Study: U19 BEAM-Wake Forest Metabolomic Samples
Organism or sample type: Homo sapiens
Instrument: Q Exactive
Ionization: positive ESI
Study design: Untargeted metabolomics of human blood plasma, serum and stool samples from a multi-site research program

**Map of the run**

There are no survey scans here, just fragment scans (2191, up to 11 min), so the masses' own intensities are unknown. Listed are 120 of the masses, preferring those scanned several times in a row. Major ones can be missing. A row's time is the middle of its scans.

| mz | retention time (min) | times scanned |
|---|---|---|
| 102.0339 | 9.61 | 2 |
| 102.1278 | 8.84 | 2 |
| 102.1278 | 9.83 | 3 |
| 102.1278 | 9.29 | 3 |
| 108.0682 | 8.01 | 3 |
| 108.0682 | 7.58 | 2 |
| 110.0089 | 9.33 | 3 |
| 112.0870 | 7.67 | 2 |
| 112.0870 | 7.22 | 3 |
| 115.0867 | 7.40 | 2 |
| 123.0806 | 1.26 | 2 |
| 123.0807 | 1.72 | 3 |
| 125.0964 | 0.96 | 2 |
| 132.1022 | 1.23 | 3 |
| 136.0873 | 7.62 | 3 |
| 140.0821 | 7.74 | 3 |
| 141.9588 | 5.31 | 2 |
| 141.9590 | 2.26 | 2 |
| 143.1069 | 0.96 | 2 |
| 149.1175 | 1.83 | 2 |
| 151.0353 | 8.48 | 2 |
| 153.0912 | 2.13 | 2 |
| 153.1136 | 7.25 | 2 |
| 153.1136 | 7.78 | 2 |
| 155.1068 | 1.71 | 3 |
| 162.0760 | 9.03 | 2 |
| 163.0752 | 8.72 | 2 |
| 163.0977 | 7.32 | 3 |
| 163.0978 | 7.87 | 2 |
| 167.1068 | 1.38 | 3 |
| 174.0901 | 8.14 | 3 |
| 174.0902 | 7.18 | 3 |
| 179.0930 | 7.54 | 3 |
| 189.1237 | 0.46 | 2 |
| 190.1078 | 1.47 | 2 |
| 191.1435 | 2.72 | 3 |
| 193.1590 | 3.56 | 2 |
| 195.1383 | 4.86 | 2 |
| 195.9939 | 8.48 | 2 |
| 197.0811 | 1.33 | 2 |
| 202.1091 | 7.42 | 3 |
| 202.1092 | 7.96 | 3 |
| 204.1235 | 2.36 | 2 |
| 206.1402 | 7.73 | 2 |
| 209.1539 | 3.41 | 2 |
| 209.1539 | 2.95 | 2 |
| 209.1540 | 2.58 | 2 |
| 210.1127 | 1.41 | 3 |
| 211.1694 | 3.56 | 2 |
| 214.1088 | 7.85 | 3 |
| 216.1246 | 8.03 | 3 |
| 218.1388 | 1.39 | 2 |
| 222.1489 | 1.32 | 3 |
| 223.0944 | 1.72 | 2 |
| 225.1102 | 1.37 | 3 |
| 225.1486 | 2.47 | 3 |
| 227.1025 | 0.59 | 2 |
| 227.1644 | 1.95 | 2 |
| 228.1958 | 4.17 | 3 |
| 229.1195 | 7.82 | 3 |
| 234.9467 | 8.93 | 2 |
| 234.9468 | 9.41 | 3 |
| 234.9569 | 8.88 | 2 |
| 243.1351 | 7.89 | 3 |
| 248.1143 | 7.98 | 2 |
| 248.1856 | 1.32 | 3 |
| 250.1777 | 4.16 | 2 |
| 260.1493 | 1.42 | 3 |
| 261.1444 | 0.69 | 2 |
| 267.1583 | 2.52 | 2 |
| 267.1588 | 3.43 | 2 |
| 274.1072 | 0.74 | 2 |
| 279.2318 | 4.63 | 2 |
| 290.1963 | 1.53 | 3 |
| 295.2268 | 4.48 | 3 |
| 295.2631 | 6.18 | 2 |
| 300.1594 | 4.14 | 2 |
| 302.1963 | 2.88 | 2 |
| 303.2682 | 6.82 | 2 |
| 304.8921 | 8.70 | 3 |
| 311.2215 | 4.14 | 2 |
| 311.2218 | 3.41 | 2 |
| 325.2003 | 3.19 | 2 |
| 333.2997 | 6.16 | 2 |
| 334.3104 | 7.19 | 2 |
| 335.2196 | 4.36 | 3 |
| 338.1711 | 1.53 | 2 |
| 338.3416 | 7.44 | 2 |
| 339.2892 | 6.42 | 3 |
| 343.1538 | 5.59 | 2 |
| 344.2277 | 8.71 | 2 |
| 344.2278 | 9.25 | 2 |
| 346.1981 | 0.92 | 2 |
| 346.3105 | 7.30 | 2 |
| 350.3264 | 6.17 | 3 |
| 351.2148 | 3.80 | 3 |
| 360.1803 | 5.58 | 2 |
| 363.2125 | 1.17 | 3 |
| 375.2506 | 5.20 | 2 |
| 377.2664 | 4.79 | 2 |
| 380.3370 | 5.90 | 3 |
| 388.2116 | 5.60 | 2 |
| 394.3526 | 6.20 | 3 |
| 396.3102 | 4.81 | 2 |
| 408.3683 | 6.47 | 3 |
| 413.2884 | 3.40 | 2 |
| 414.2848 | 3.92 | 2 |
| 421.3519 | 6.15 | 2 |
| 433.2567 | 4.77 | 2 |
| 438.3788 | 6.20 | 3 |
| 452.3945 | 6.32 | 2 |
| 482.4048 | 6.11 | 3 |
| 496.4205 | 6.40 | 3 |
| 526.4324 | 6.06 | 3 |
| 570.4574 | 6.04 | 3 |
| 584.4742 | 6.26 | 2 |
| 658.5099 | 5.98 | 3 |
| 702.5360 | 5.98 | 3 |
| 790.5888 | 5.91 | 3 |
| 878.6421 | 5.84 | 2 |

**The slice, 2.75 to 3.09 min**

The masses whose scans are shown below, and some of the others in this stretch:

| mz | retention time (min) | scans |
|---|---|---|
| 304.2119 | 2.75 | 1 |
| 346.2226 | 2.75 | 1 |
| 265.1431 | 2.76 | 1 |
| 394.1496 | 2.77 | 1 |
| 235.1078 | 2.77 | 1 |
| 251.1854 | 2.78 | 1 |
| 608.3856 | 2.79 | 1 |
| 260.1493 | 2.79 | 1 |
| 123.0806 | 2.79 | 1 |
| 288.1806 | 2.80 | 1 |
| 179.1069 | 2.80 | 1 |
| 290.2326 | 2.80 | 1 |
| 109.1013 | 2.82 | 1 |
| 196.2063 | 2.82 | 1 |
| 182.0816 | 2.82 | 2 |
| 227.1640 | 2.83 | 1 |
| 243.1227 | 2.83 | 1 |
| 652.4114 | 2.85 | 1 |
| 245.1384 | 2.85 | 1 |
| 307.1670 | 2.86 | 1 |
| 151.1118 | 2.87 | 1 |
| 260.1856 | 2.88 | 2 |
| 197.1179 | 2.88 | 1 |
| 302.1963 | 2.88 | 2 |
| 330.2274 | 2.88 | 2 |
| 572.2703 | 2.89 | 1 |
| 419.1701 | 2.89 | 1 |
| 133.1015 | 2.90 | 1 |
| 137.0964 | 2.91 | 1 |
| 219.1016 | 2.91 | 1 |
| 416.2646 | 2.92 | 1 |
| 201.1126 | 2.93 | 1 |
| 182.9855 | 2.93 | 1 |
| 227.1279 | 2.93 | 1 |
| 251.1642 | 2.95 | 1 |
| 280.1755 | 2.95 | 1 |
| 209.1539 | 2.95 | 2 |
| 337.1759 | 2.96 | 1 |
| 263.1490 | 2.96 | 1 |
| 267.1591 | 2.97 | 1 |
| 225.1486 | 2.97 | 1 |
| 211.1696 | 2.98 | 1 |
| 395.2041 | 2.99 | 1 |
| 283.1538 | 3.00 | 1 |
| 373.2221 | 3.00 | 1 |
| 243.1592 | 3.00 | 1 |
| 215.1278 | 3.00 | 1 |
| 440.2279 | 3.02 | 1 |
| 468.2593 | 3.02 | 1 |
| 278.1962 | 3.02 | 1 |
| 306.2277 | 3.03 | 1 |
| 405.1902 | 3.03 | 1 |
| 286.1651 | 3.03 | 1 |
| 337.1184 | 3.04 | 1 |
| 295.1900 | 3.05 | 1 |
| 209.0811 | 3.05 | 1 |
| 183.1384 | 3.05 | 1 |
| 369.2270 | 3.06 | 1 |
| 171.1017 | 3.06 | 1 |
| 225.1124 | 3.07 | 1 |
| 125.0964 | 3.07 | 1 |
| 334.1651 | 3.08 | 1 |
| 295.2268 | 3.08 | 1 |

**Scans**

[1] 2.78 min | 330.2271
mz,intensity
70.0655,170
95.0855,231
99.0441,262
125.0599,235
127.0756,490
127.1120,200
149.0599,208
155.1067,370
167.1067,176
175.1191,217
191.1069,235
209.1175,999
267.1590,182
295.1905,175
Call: Ion C17H32NO5+, likely [M+NH4]+ of C17H28O5; structure open. Estimated probability 0.75.
Candidates for C17H28O5 [M+NH4]+, with the chance of each:
- Arteether, CCOC1OC2OC3(C)CCC4C(C)CCC(C1C)C24OO3 23%
- something else 77%
Annotated peaks:
- 295.1905 C17H27O4+ loss of H2O + NH3
- 267.1590 C15H23O4+
- 167.1067 C10H15O2+
- 155.1067 C9H15O2+
- 149.0599 C9H9O2+
- 127.1120 C8H15O+
- 127.0756 C7H11O2+
- 125.0599 C7H9O2+
- 99.0441 C5H7O2+
- 95.0855 C7H11+

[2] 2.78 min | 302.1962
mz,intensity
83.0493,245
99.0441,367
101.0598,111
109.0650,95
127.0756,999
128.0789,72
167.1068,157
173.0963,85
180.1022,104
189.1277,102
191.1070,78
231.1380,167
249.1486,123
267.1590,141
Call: Ion C15H28NO5+, likely [M+NH4]+ of C15H24O5; structure open. Estimated probability 0.99.
Candidates for C15H24O5 [M+NH4]+, with the chance of each:
- 14-hydroxypentadecane-2,5,8,11-tetrone, CC(=O)CCC(=O)CCC(=O)CCC(=O)CCC(C)O 15%
- something else 85%
Annotated peaks:
- 267.1590 C15H23O4+ loss of H2O + NH3
- 249.1486 C15H21O3+ loss of 2 H2O + NH3
- 231.1380 C15H19O2+
- 191.1070 C12H15O2+
- 189.1277 C13H17O+
- 173.0963 C12H13O+
- 167.1068 C10H15O2+
- 127.0756 C7H11O2+
- 109.0650 C7H9O+
- 101.0598 C5H9O2+
- 99.0441 C5H7O2+
- 83.0493 C5H7O+

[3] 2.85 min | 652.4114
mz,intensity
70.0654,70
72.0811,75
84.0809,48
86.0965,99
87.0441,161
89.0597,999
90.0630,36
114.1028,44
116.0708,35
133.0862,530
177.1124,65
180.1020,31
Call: Likely HO-PEG14-OH, OCCOCCOCCOCCOCCOCCOCCOCCOCCOCCOCCOCCOCCOCCO (C28H58O15, [M+NH4]+). Estimated probability 0.82.
Candidates for C28H58O15 [M+NH4]+, with the chance of each:
- HO-PEG14-OH, OCCOCCOCCOCCOCCOCCOCCOCCOCCOCCOCCOCCOCCOCCO 82%
- something else 18%
Annotated peaks:
- 177.1124 C8H17O4+
- 133.0862 C6H13O3+
- 89.0597 C4H9O2+
- 87.0441 C4H7O2+

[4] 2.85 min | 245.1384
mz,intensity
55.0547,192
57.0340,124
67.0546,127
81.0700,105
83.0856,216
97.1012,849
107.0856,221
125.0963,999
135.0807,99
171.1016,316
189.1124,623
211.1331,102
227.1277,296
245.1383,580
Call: Composition C12H21O5+; not identified further. Estimated probability 0.99.
Annotated peaks:
- 245.1383 C12H21O5+ (precursor)
- 227.1277 C12H19O4+ loss of H2O
- 189.1124 C9H17O4+ loss of C3H4O
- 171.1016 C9H15O3+ loss of C3H6O2
- 135.0807 C9H11O+
- 125.0963 C8H13O+
- 107.0856 C8H11+
- 97.1012 C7H13+
- 83.0856 C6H11+
- 81.0700 C6H9+
- 67.0546 C5H7+
- 57.0340 C3H5O+
- 55.0547 C4H7+

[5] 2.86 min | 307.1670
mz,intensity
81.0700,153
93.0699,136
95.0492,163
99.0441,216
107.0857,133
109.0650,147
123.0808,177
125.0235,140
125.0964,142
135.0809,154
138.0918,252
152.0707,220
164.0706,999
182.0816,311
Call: Best ion formula, uncertain: C19H24NaO2+.

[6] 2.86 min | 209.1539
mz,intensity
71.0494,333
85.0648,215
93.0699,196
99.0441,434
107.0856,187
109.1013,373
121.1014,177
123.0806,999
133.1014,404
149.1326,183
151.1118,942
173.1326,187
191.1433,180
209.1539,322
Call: Composition C13H21O2+; not identified further. Estimated probability 1.00.
Annotated peaks:
- 209.1539 C13H21O2+ (precursor)
- 191.1433 C13H19O+ loss of H2O
- 173.1326 C13H17+ loss of 2 H2O
- 151.1118 C10H15O+ loss of C3H6O
- 149.1326 C11H17+ loss of C2H4O2
- 133.1014 C10H13+ loss of C3H8O2
- 123.0806 C8H11O+ loss of C5H10O
- 121.1014 C9H13+ loss of C4H8O2
- 109.1013 C8H13+
- 107.0856 C8H11+
- 99.0441 C5H7O2+
- 93.0699 C7H9+
- 85.0648 C5H9O+
- 71.0494 C4H7O+

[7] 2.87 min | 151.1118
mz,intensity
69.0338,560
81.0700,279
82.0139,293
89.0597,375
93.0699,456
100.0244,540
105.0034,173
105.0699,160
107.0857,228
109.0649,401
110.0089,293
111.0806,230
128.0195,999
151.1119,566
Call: Composition C10H15O+; not identified further.

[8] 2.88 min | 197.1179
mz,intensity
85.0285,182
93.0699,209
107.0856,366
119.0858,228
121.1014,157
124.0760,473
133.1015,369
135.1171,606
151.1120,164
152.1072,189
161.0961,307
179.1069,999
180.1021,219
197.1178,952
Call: Likely Loliolide, CC1(C)CC(O)CC2(C)OC(=O)C=C12 (C11H16O3, [M+H]+). Estimated probability 0.80. Class: Benzofurans.
Candidates for C11H16O3 [M+H]+, with the chance of each:
- Loliolide, CC1(C)CC(O)CC2(C)OC(=O)C=C12 80%
- something else 20%
Annotated peaks:
- 197.1178 C11H17O3+ (precursor)
- 179.1069 C11H15O2+ loss of H2O
- 161.0961 C11H13O+ loss of 2 H2O
- 151.1120 C10H15O+ loss of CH2O2
- 135.1171 C10H15+ loss of CH2O3
- 133.1015 C10H13+ loss of CH2O2 + H2O
- 121.1014 C9H13+ loss of C2H4O3
- 119.0858 C9H11+ loss of C2H6O3
- 107.0856 C8H11+ loss of C3H6O3
- 93.0699 C7H9+
- 85.0285 C4H5O2+

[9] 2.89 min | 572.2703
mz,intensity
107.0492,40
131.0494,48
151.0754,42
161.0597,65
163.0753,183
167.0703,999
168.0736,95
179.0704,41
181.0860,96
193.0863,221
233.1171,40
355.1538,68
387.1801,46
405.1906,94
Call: Tentatively Ssioriside, COc1cc(CC(CO)C(COC2OCC(O)C(O)C2O)Cc2cc(OC)c(O)c(OC)c2)cc(OC)c1O or a related isomer (C27H38O12, [M+NH4]+). Estimated probability 0.69.
Annotated peaks:
- 405.1906 C22H29O7+
- 233.1171 C14H17O3+
- 193.0863 C11H13O3+
- 181.0860 C10H13O3+
- 179.0704 C10H11O3+
- 167.0703 C9H11O3+
- 163.0753 C10H11O2+
- 161.0597 C10H9O2+
- 151.0754 C9H11O2+
- 131.0494 C9H7O+

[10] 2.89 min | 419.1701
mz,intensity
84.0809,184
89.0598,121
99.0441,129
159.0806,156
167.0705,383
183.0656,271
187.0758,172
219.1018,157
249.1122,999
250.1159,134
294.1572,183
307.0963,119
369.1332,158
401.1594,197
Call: Neutral losses: H2O to 401.1594. Fragments with one fitting formula: 99.0441 C5H7O2+, 89.0598 C4H9O2+, 84.0809 C5H10N+. Often a marker: 84.0809 (lysine or pipecolate immonium); isomers are possible. No confident formula. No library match.

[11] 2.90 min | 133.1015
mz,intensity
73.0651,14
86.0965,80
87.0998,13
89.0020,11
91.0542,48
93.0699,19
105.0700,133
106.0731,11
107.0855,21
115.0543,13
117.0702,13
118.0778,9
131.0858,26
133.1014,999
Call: Neutral losses: C2H4 to 105.0700, C3H6 to 91.0542. Fragments with one fitting formula: 131.0858 C10H11+, 117.0702 C9H9+, 107.0855 C8H11+, 105.0700 C8H9+, 93.0699 C7H9+, 91.0542 C7H7+. Often a marker: 91.0542 (benzyl or tropylium); isomers are possible. No confident formula. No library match.

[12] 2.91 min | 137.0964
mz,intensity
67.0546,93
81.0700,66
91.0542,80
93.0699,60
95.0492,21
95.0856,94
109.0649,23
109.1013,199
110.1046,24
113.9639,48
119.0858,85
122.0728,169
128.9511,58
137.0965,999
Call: Composition C9H13O+; not identified further. Estimated probability 1.00.
Annotated peaks:
- 137.0965 C9H13O+ (precursor)
- 122.0728 C8H10O+•
- 119.0858 C9H11+ loss of H2O
- 109.1013 C8H13+ loss of CO
- 109.0649 C7H9O+ loss of C2H4
- 95.0856 C7H11+ loss of C2H2O
- 95.0492 C6H7O+ loss of C3H6
- 93.0699 C7H9+ loss of C2H4O
- 91.0542 C7H7+ loss of C2H6O
- 81.0700 C6H9+ loss of C3H4O
- 67.0546 C5H7+ loss of C4H6O

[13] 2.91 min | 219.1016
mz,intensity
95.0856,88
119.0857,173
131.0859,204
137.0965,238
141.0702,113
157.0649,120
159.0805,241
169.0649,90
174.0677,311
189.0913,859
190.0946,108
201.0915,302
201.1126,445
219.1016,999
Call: Composition C13H15O3+; not identified further. Estimated probability 1.00.
Annotated peaks:
- 219.1016 C13H15O3+ (precursor)
- 201.0915 C13H13O2+ loss of H2O
- 189.0913 C12H13O2+ loss of CH2O
- 174.0677 C11H10O2+•
- 169.0649 C12H9O+
- 159.0805 C11H11O+ loss of C2H4O2
- 157.0649 C11H9O+ loss of C2H6O2
- 141.0702 C11H9+ loss of C2H6O3
- 137.0965 C9H13O+ loss of C4H2O2
- 131.0859 C10H11+ loss of C3H4O3
- 119.0857 C9H11+
- 95.0856 C7H11+

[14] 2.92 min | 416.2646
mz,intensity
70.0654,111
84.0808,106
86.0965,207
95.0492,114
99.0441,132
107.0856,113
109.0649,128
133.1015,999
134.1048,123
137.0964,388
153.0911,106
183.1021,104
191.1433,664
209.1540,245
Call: Composition C21H38NO7+; not identified further. Estimated probability 0.97.
Annotated peaks:
- 209.1540 C13H21O2+
- 191.1433 C13H19O+
- 183.1021 C10H15O3+
- 153.0911 C9H13O2+
- 137.0964 C9H13O+
- 133.1015 C10H13+
- 109.0649 C7H9O+
- 107.0856 C8H11+
- 99.0441 C5H7O2+
- 95.0492 C6H7O+

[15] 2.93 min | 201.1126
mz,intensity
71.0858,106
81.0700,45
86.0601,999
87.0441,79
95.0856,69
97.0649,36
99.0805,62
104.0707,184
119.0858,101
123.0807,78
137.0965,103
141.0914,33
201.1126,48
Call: Ion C10H17O4+, likely [M+H]+ of C10H16O4; structure open. Much of the strong signal is not assigned to this ion.

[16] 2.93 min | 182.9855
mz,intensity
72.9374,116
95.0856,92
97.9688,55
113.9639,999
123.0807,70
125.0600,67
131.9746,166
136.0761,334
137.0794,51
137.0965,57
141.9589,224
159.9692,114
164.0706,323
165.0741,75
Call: Probably not a sample metabolite as such: iron adduct ion, FeC5H7N2O2+. This scan alone may not settle the call. Estimated probability 0.91.

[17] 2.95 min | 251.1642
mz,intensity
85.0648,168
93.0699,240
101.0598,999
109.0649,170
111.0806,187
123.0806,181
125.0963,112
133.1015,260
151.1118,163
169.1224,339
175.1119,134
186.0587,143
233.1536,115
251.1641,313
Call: Composition C15H23O3+; not identified further. Estimated probability 1.00.
Annotated peaks:
- 251.1641 C15H23O3+ (precursor)
- 233.1536 C15H21O2+ loss of H2O
- 175.1119 C12H15O+ loss of C3H8O2
- 169.1224 C10H17O2+ loss of C5H6O
- 151.1118 C10H15O+
- 133.1015 C10H13+
- 125.0963 C8H13O+
- 123.0806 C8H11O+
- 111.0806 C7H11O+
- 109.0649 C7H9O+
- 101.0598 C5H9O2+
- 93.0699 C7H9+
- 85.0648 C5H9O+

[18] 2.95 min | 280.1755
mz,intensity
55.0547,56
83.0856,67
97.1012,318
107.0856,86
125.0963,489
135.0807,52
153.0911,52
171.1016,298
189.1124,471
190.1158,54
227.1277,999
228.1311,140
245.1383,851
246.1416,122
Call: Ion C12H26NO6+, likely [M+NH4]+ of C12H22O6; structure open. Estimated probability 1.00.
Annotated peaks:
- 245.1383 C12H21O5+ loss of H2O + NH3
- 227.1277 C12H19O4+ loss of 2 H2O + NH3
- 189.1124 C9H17O4+ loss of C3H9NO2
- 171.1016 C9H15O3+
- 153.0911 C9H13O2+
- 135.0807 C9H11O+
- 125.0963 C8H13O+
- 107.0856 C8H11+
- 97.1012 C7H13+
- 83.0856 C6H11+
- 55.0547 C4H7+

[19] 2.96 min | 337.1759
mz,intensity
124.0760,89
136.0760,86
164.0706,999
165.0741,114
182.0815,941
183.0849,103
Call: Ion C17H25N2O5+, likely [M+H]+ of C17H24N2O5; structure open. This scan alone may not settle the call. Estimated probability 0.76.
Annotated peaks:
- 182.0815 C9H12NO3+
- 164.0706 C9H10NO2+
- 136.0760 C8H10NO+
- 124.0760 C7H10NO+

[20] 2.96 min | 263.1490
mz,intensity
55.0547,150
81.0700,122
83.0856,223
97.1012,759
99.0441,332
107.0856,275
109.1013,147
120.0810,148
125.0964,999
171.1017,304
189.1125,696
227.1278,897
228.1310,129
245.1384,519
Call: Elutes with scan 18, and together they fit one molecule, C12H22O6, as [M+NH4]+ there and [M+H]+ here. Level 3: C12H22O6 | [M+H]+ | MG 9:1;O2 or isomer.
Annotated peaks:
- 245.1384 C12H21O5+ loss of H2O
- 227.1278 C12H19O4+ loss of 2 H2O
- 189.1125 C9H17O4+ loss of C3H6O2
- 171.1017 C9H15O3+ loss of C3H8O3
- 125.0964 C8H13O+
- 109.1013 C8H13+
- 107.0856 C8H11+
- 97.1012 C7H13+
- 83.0856 C6H11+
- 81.0700 C6H9+
- 55.0547 C4H7+

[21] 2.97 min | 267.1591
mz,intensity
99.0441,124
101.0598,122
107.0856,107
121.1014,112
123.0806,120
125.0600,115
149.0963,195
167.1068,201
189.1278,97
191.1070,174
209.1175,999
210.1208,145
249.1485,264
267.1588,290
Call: Composition C15H23O4+; not identified further. Estimated probability 1.00.
Annotated peaks:
- 267.1588 C15H23O4+ (precursor)
- 249.1485 C15H21O3+ loss of H2O
- 209.1175 C12H17O3+ loss of C3H6O
- 191.1070 C12H15O2+ loss of C3H8O2
- 189.1278 C13H17O+ loss of C2H6O3
- 167.1068 C10H15O2+
- 149.0963 C10H13O+
- 125.0600 C7H9O2+
- 123.0806 C8H11O+
- 121.1014 C9H13+
- 107.0856 C8H11+
- 101.0598 C5H9O2+
- 99.0441 C5H7O2+

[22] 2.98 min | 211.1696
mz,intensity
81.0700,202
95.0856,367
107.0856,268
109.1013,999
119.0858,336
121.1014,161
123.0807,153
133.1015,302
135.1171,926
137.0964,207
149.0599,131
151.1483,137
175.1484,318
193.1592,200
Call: Composition C13H23O2+; not identified further. Estimated probability 1.00.
Annotated peaks:
- 193.1592 C13H21O+ loss of H2O
- 175.1484 C13H19+ loss of 2 H2O
- 151.1483 C11H19+ loss of C2H4O2
- 137.0964 C9H13O+ loss of C4H10O
- 135.1171 C10H15+ loss of C3H8O2
- 133.1015 C10H13+
- 123.0807 C8H11O+ loss of C5H12O
- 121.1014 C9H13+ loss of C4H10O2
- 109.1013 C8H13+
- 107.0856 C8H11+
- 95.0856 C7H11+
- 81.0700 C6H9+

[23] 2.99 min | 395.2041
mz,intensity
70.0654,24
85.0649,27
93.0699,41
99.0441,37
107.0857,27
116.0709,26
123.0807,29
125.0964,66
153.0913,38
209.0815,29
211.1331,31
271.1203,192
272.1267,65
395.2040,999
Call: Fragments with one fitting formula: 153.0913 C9H13O2+, 125.0964 C8H13O+, 123.0807 C8H11O+, 116.0709 C5H10NO2+, 107.0857 C8H11+, 99.0441 C5H7O2+, 93.0699 C7H9+, 85.0649 C5H9O+, 70.0654 C4H8N+. No confident formula. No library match.

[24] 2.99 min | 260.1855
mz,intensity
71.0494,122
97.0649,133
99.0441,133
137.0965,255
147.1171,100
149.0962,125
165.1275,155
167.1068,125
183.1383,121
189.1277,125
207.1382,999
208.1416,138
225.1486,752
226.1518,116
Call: Ion C13H26NO4+, likely [M+NH4]+ of C13H22O4; structure open. Estimated probability 0.97.
Annotated peaks:
- 225.1486 C13H21O3+ loss of H2O + NH3
- 207.1382 C13H19O2+ loss of 2 H2O + NH3
- 189.1277 C13H17O+
- 183.1383 C11H19O2+ loss of C2H7NO2
- 167.1068 C10H15O2+
- 165.1275 C11H17O+
- 149.0962 C10H13O+
- 147.1171 C11H15+
- 137.0965 C9H13O+
- 99.0441 C5H7O2+
- 97.0649 C6H9O+
- 71.0494 C4H7O+

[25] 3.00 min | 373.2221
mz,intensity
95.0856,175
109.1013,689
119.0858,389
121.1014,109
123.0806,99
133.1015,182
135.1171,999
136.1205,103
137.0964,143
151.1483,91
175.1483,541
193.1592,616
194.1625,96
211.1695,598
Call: Ion C19H33O7+, likely [M+H]+ of C19H32O7; structure open. Estimated probability 0.98.
Candidates for C19H32O7 [M+H]+, with the chance of each:
- CC1=CC(=O)CC(C)(C)C1CCC(C)OC1OC(CO)C(O)C(O)C1O 12%
- something else 88%
Annotated peaks:
- 211.1695 C13H23O2+
- 193.1592 C13H21O+
- 175.1483 C13H19+
- 151.1483 C11H19+
- 137.0964 C9H13O+
- 135.1171 C10H15+
- 133.1015 C10H13+
- 123.0806 C8H11O+
- 121.1014 C9H13+
- 119.0858 C9H11+
- 109.1013 C8H13+
- 95.0856 C7H11+

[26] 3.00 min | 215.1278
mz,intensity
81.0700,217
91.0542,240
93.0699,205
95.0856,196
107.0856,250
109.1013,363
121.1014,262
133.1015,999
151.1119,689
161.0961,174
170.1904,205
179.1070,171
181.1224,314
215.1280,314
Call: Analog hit: Dodecanedioic acid | O=C(O)CCCCCCCCCCC(=O)O | [M+H]+ | delta -16.0313 | -CH4. Formula C11H18O4, [M+H]+. The link is tentative.
Annotated peaks:
- 215.1280 C11H19O4+ (precursor)
- 179.1070 C11H15O2+ loss of 2 H2O
- 161.0961 C11H13O+ loss of 3 H2O
- 151.1119 C10H15O+ loss of CH2O2 + H2O
- 133.1015 C10H13+
- 121.1014 C9H13+ loss of C2H6O4
- 109.1013 C8H13+
- 107.0856 C8H11+
- 95.0856 C7H11+
- 93.0699 C7H9+
- 91.0542 C7H7+
- 81.0700 C6H9+

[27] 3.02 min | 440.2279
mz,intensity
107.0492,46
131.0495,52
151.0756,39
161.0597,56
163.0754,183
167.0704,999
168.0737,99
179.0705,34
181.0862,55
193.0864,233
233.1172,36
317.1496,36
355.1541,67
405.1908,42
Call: [M+NH4]+ of C22H30O8; best candidate, uncertain: 5,5'-Dimethoxysecoisolariciresinol, COc1cc(CC(CO)C(CO)Cc2cc(OC)c(O)c(OC)c2)cc(OC)c1O. Estimated probability 0.53.
Candidates for C22H30O8 [M+NH4]+, with the chance of each:
- 5,5'-Dimethoxysecoisolariciresinol, COc1cc(CC(CO)C(CO)Cc2cc(OC)c(O)c(OC)c2)cc(OC)c1O 53%
- something else 47%
Annotated peaks:
- 405.1908 C22H29O7+ loss of H2O + NH3
- 355.1541 C21H23O5+
- 193.0864 C11H13O3+
- 181.0862 C10H13O3+
- 167.0704 C9H11O3+
- 163.0754 C10H11O2+
- 161.0597 C10H9O2+
- 131.0495 C9H7O+
- 107.0492 C7H7O+

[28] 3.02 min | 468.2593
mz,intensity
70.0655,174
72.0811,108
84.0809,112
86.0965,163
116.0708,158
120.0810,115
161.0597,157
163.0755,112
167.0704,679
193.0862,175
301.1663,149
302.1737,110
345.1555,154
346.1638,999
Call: Best ion formula, uncertain: C24H38NO8+. Estimated probability 0.83.
Candidates for C24H34O8 [M+NH4]+, with the chance of each:
- COc1cc(CC(CCO)C(O)CC(O)CCc2cc(OC)c(O)c(OC)c2)ccc1O 12%
- something else 88%
Annotated peaks:
- 346.1638 C16H26O8+•
- 345.1555 C16H25O8+
- 193.0862 C11H13O3+
- 167.0704 C9H11O3+
- 163.0755 C10H11O2+
- 161.0597 C10H9O2+

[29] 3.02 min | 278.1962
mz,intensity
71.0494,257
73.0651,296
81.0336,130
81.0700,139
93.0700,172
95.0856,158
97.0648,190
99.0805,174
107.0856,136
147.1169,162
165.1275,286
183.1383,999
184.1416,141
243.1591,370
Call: Ion C13H28NO5+, likely [M+NH4]+ of C13H24O5; structure open. Estimated probability 0.96.
Annotated peaks:
- 243.1591 C13H23O4+ loss of H2O + NH3
- 183.1383 C11H19O2+
- 165.1275 C11H17O+
- 147.1169 C11H15+
- 107.0856 C8H11+
- 99.0805 C6H11O+
- 97.0648 C6H9O+
- 95.0856 C7H11+
- 93.0700 C7H9+
- 81.0700 C6H9+
- 81.0336 C5H5O+
- 73.0651 C4H9O+
- 71.0494 C4H7O+

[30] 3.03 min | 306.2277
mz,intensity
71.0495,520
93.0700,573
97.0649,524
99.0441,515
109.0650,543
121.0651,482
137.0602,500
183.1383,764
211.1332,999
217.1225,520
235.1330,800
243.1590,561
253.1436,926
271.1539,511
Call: Best ion formula, uncertain: C15H32NO5+. This ion alone may not settle the call. Estimated probability 0.80.
Annotated peaks:
- 243.1590 C13H23O4+
- 211.1332 C12H19O3+
- 137.0602 C8H9O2+
- 121.0651 C8H9O+
- 109.0650 C7H9O+
- 99.0441 C5H7O2+
- 97.0649 C6H9O+
- 93.0700 C7H9+
- 71.0495 C4H7O+

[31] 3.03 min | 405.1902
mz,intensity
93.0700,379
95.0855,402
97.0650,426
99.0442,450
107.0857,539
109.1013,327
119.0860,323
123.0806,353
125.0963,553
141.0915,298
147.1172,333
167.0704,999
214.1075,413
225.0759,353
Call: Fragments with one fitting formula: 147.1172 C11H15+, 141.0915 C8H13O2+, 125.0963 C8H13O+, 123.0806 C8H11O+, 119.0860 C9H11+, 109.1013 C8H13+, 107.0857 C8H11+, 99.0442 C5H7O2+, 97.0650 C6H9O+, 95.0855 C7H11+, 93.0700 C7H9+. No confident formula. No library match.

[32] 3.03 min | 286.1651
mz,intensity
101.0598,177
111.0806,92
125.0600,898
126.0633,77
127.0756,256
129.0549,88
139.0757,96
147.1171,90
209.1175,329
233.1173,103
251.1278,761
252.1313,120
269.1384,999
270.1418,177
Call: Ion C14H24NO5+, likely [M+NH4]+ of C14H20O5; structure open. Estimated probability 0.99.
Annotated peaks:
- 269.1384 C14H21O5+ loss of NH3
- 251.1278 C14H19O4+ loss of H2O + NH3
- 233.1173 C14H17O3+ loss of 2 H2O + NH3
- 209.1175 C12H17O3+ loss of C2H7NO2
- 147.1171 C11H15+
- 139.0757 C8H11O2+
- 129.0549 C6H9O3+
- 127.0756 C7H11O2+
- 125.0600 C7H9O2+
- 111.0806 C7H11O+
- 101.0598 C5H9O2+

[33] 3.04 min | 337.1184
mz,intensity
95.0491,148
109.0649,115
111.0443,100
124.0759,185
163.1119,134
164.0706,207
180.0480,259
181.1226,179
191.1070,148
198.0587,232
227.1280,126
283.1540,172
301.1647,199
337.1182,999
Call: Fragments with one fitting formula: 163.1119 C11H15O+, 124.0759 C7H10NO+, 111.0443 C6H7O2+, 109.0649 C7H9O+, 95.0491 C6H7O+. No confident formula. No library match.

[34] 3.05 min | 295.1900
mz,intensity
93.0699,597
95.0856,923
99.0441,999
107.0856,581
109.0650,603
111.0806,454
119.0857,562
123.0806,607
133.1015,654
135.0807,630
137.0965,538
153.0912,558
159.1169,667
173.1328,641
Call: Ion C17H27O4+, likely [M+H]+ of C17H26O4; structure open. Estimated probability 0.80.
Annotated peaks:
- 173.1328 C13H17+
- 159.1169 C12H15+
- 153.0912 C9H13O2+
- 137.0965 C9H13O+
- 135.0807 C9H11O+
- 133.1015 C10H13+
- 123.0806 C8H11O+
- 119.0857 C9H11+
- 111.0806 C7H11O+
- 109.0650 C7H9O+
- 107.0856 C8H11+
- 99.0441 C5H7O2+
- 95.0856 C7H11+
- 93.0699 C7H9+

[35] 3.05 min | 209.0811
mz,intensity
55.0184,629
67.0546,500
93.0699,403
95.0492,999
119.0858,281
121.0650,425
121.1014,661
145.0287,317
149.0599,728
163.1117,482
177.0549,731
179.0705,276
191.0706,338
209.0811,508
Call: Composition C11H13O4+; not identified further. Estimated probability 1.00.
Annotated peaks:
- 209.0811 C11H13O4+ (precursor)
- 191.0706 C11H11O3+ loss of H2O
- 179.0705 C10H11O3+ loss of CH2O
- 177.0549 C10H9O3+ loss of CH4O
- 149.0599 C9H9O2+ loss of C2H4O2
- 145.0287 C9H5O2+
- 121.1014 C9H13+ loss of C2O4
- 121.0650 C8H9O+ loss of C3H4O3
- 119.0858 C9H11+ loss of C2H2O4
- 95.0492 C6H7O+
- 93.0699 C7H9+
- 67.0546 C5H7+
- 55.0184 C3H3O+

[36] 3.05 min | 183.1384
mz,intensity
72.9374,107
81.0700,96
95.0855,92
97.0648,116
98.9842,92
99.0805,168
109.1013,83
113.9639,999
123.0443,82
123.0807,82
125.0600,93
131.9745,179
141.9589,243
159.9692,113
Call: Composition C11H19O2+; not identified further. This scan alone may not settle the call. Much of the strong signal is not assigned to this ion.

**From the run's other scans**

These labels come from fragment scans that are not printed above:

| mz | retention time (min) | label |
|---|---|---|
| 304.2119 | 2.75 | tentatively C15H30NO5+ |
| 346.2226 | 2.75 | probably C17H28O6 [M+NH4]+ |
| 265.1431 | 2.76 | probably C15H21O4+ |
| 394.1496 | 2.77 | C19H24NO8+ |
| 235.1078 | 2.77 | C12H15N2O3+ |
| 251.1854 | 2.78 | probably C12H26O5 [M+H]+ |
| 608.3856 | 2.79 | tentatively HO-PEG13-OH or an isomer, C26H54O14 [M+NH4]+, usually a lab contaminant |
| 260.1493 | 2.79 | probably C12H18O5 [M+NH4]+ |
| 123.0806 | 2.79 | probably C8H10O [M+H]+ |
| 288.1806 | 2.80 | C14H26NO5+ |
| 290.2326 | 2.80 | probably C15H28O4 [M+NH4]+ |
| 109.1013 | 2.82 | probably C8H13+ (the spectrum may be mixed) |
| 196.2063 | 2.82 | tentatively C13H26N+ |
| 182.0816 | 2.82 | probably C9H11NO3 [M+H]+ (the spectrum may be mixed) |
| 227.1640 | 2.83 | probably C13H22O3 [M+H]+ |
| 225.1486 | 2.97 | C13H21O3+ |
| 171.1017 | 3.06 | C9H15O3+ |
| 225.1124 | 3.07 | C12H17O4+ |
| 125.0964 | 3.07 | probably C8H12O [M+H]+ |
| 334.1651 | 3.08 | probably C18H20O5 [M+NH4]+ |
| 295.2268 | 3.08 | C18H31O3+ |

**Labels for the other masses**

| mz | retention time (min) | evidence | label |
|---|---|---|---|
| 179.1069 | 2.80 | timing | probably [M+H-H2O]+ of the molecule that gives 197.1179 (likely Loliolide) |
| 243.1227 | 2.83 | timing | probably [M+H]+ of the molecule that gives 260.1493 (C12H18O5) |
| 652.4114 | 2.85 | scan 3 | likely HO-PEG14-OH, C28H58O15 [M+NH4]+, usually a lab contaminant |
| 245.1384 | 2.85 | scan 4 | C12H21O5+ |
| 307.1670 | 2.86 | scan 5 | tentatively C19H24NaO2+ |
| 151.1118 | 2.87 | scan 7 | probably C10H15O+ |
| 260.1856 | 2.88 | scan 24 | probably C13H22O4 [M+NH4]+ |
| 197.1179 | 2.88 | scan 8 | likely Loliolide, C11H16O3 [M+H]+ |
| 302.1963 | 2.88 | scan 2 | probably C15H24O5 [M+NH4]+ |
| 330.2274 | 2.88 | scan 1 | probably C17H28O5 [M+NH4]+ |
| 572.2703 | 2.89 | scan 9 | tentatively Ssioriside or an isomer, C27H38O12 [M+NH4]+ |
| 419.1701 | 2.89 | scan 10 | unknown |
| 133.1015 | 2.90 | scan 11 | unknown |
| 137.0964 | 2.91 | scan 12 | C9H13O+ |
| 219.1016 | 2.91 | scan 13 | C13H15O3+ |
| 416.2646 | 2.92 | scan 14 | C21H38NO7+ |
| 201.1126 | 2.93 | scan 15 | probably C10H16O4 [M+H]+ (the spectrum may be mixed) |
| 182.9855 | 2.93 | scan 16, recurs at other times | probably an iron adduct ion (perhaps background, or a peak's tail) |
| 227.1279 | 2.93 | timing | probably [M+H-2H2O]+ of the molecule that gives 263.1490 (tentatively MG 9:1;O2 or an isomer) |
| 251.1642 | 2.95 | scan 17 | C15H23O3+ |
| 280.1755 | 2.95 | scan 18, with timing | probably [M+NH4]+ of the molecule that gives 263.1490 (tentatively MG 9:1;O2 or an isomer) |
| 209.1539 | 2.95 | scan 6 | C13H21O2+ |
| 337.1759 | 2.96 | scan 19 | probably C17H24N2O5 [M+H]+ |
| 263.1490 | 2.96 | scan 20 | tentatively MG 9:1;O2 or an isomer, C12H22O6 [M+H]+ |
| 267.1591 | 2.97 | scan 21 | C15H23O4+ |
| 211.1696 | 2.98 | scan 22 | C13H23O2+ |
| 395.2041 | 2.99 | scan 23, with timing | probably [M+Na]+ of the molecule that gives 373.2221 (C19H32O7) |
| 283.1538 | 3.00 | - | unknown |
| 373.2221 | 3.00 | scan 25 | probably C19H32O7 [M+H]+ |
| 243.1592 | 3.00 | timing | probably [M+H-H2O]+ of the molecule that gives 278.1962 (C13H24O5) |
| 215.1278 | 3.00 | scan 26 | probably C11H18O4 [M+H]+ |
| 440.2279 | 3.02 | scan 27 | tentatively 5,5'-Dimethoxysecoisolariciresinol, C22H30O8 [M+NH4]+ |
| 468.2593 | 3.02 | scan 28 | tentatively C24H38NO8+ |
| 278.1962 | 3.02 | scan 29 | probably C13H24O5 [M+NH4]+ |
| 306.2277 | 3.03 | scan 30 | tentatively C15H32NO5+ |
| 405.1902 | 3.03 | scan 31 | unknown |
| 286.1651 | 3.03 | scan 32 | probably C14H20O5 [M+NH4]+ |
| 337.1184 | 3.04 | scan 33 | unknown |
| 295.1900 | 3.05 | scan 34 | probably C17H26O4 [M+H]+ |
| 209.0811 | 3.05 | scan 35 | C11H13O4+ |
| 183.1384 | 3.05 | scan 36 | probably C11H19O2+ (the spectrum may be mixed) |
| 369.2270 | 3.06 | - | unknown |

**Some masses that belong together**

- At 2.79 min, 2 masses probably come from one molecule, C12H18O5: 260.1493 [M+NH4]+ and 243.1227 [M+H]+.
- At 2.88 min, 2 masses probably come from one molecule, likely Loliolide (C11H16O3): 197.1179 [M+H]+ and 179.1069 [M+H-H2O]+.
- At 2.96 min, 3 masses probably come from one molecule, tentatively MG 9:1;O2 or an isomer (C12H22O6): 263.1490 [M+H]+, 280.1755 [M+NH4]+ and 227.1279 [M+H-2H2O]+.
- At 3.00 min, 2 masses probably come from one molecule, C19H32O7: 373.2221 [M+H]+ and 395.2041 [M+Na]+.
- At 3.02 min, 2 masses probably come from one molecule, C13H24O5: 278.1962 [M+NH4]+ and 243.1592 [M+H-H2O]+.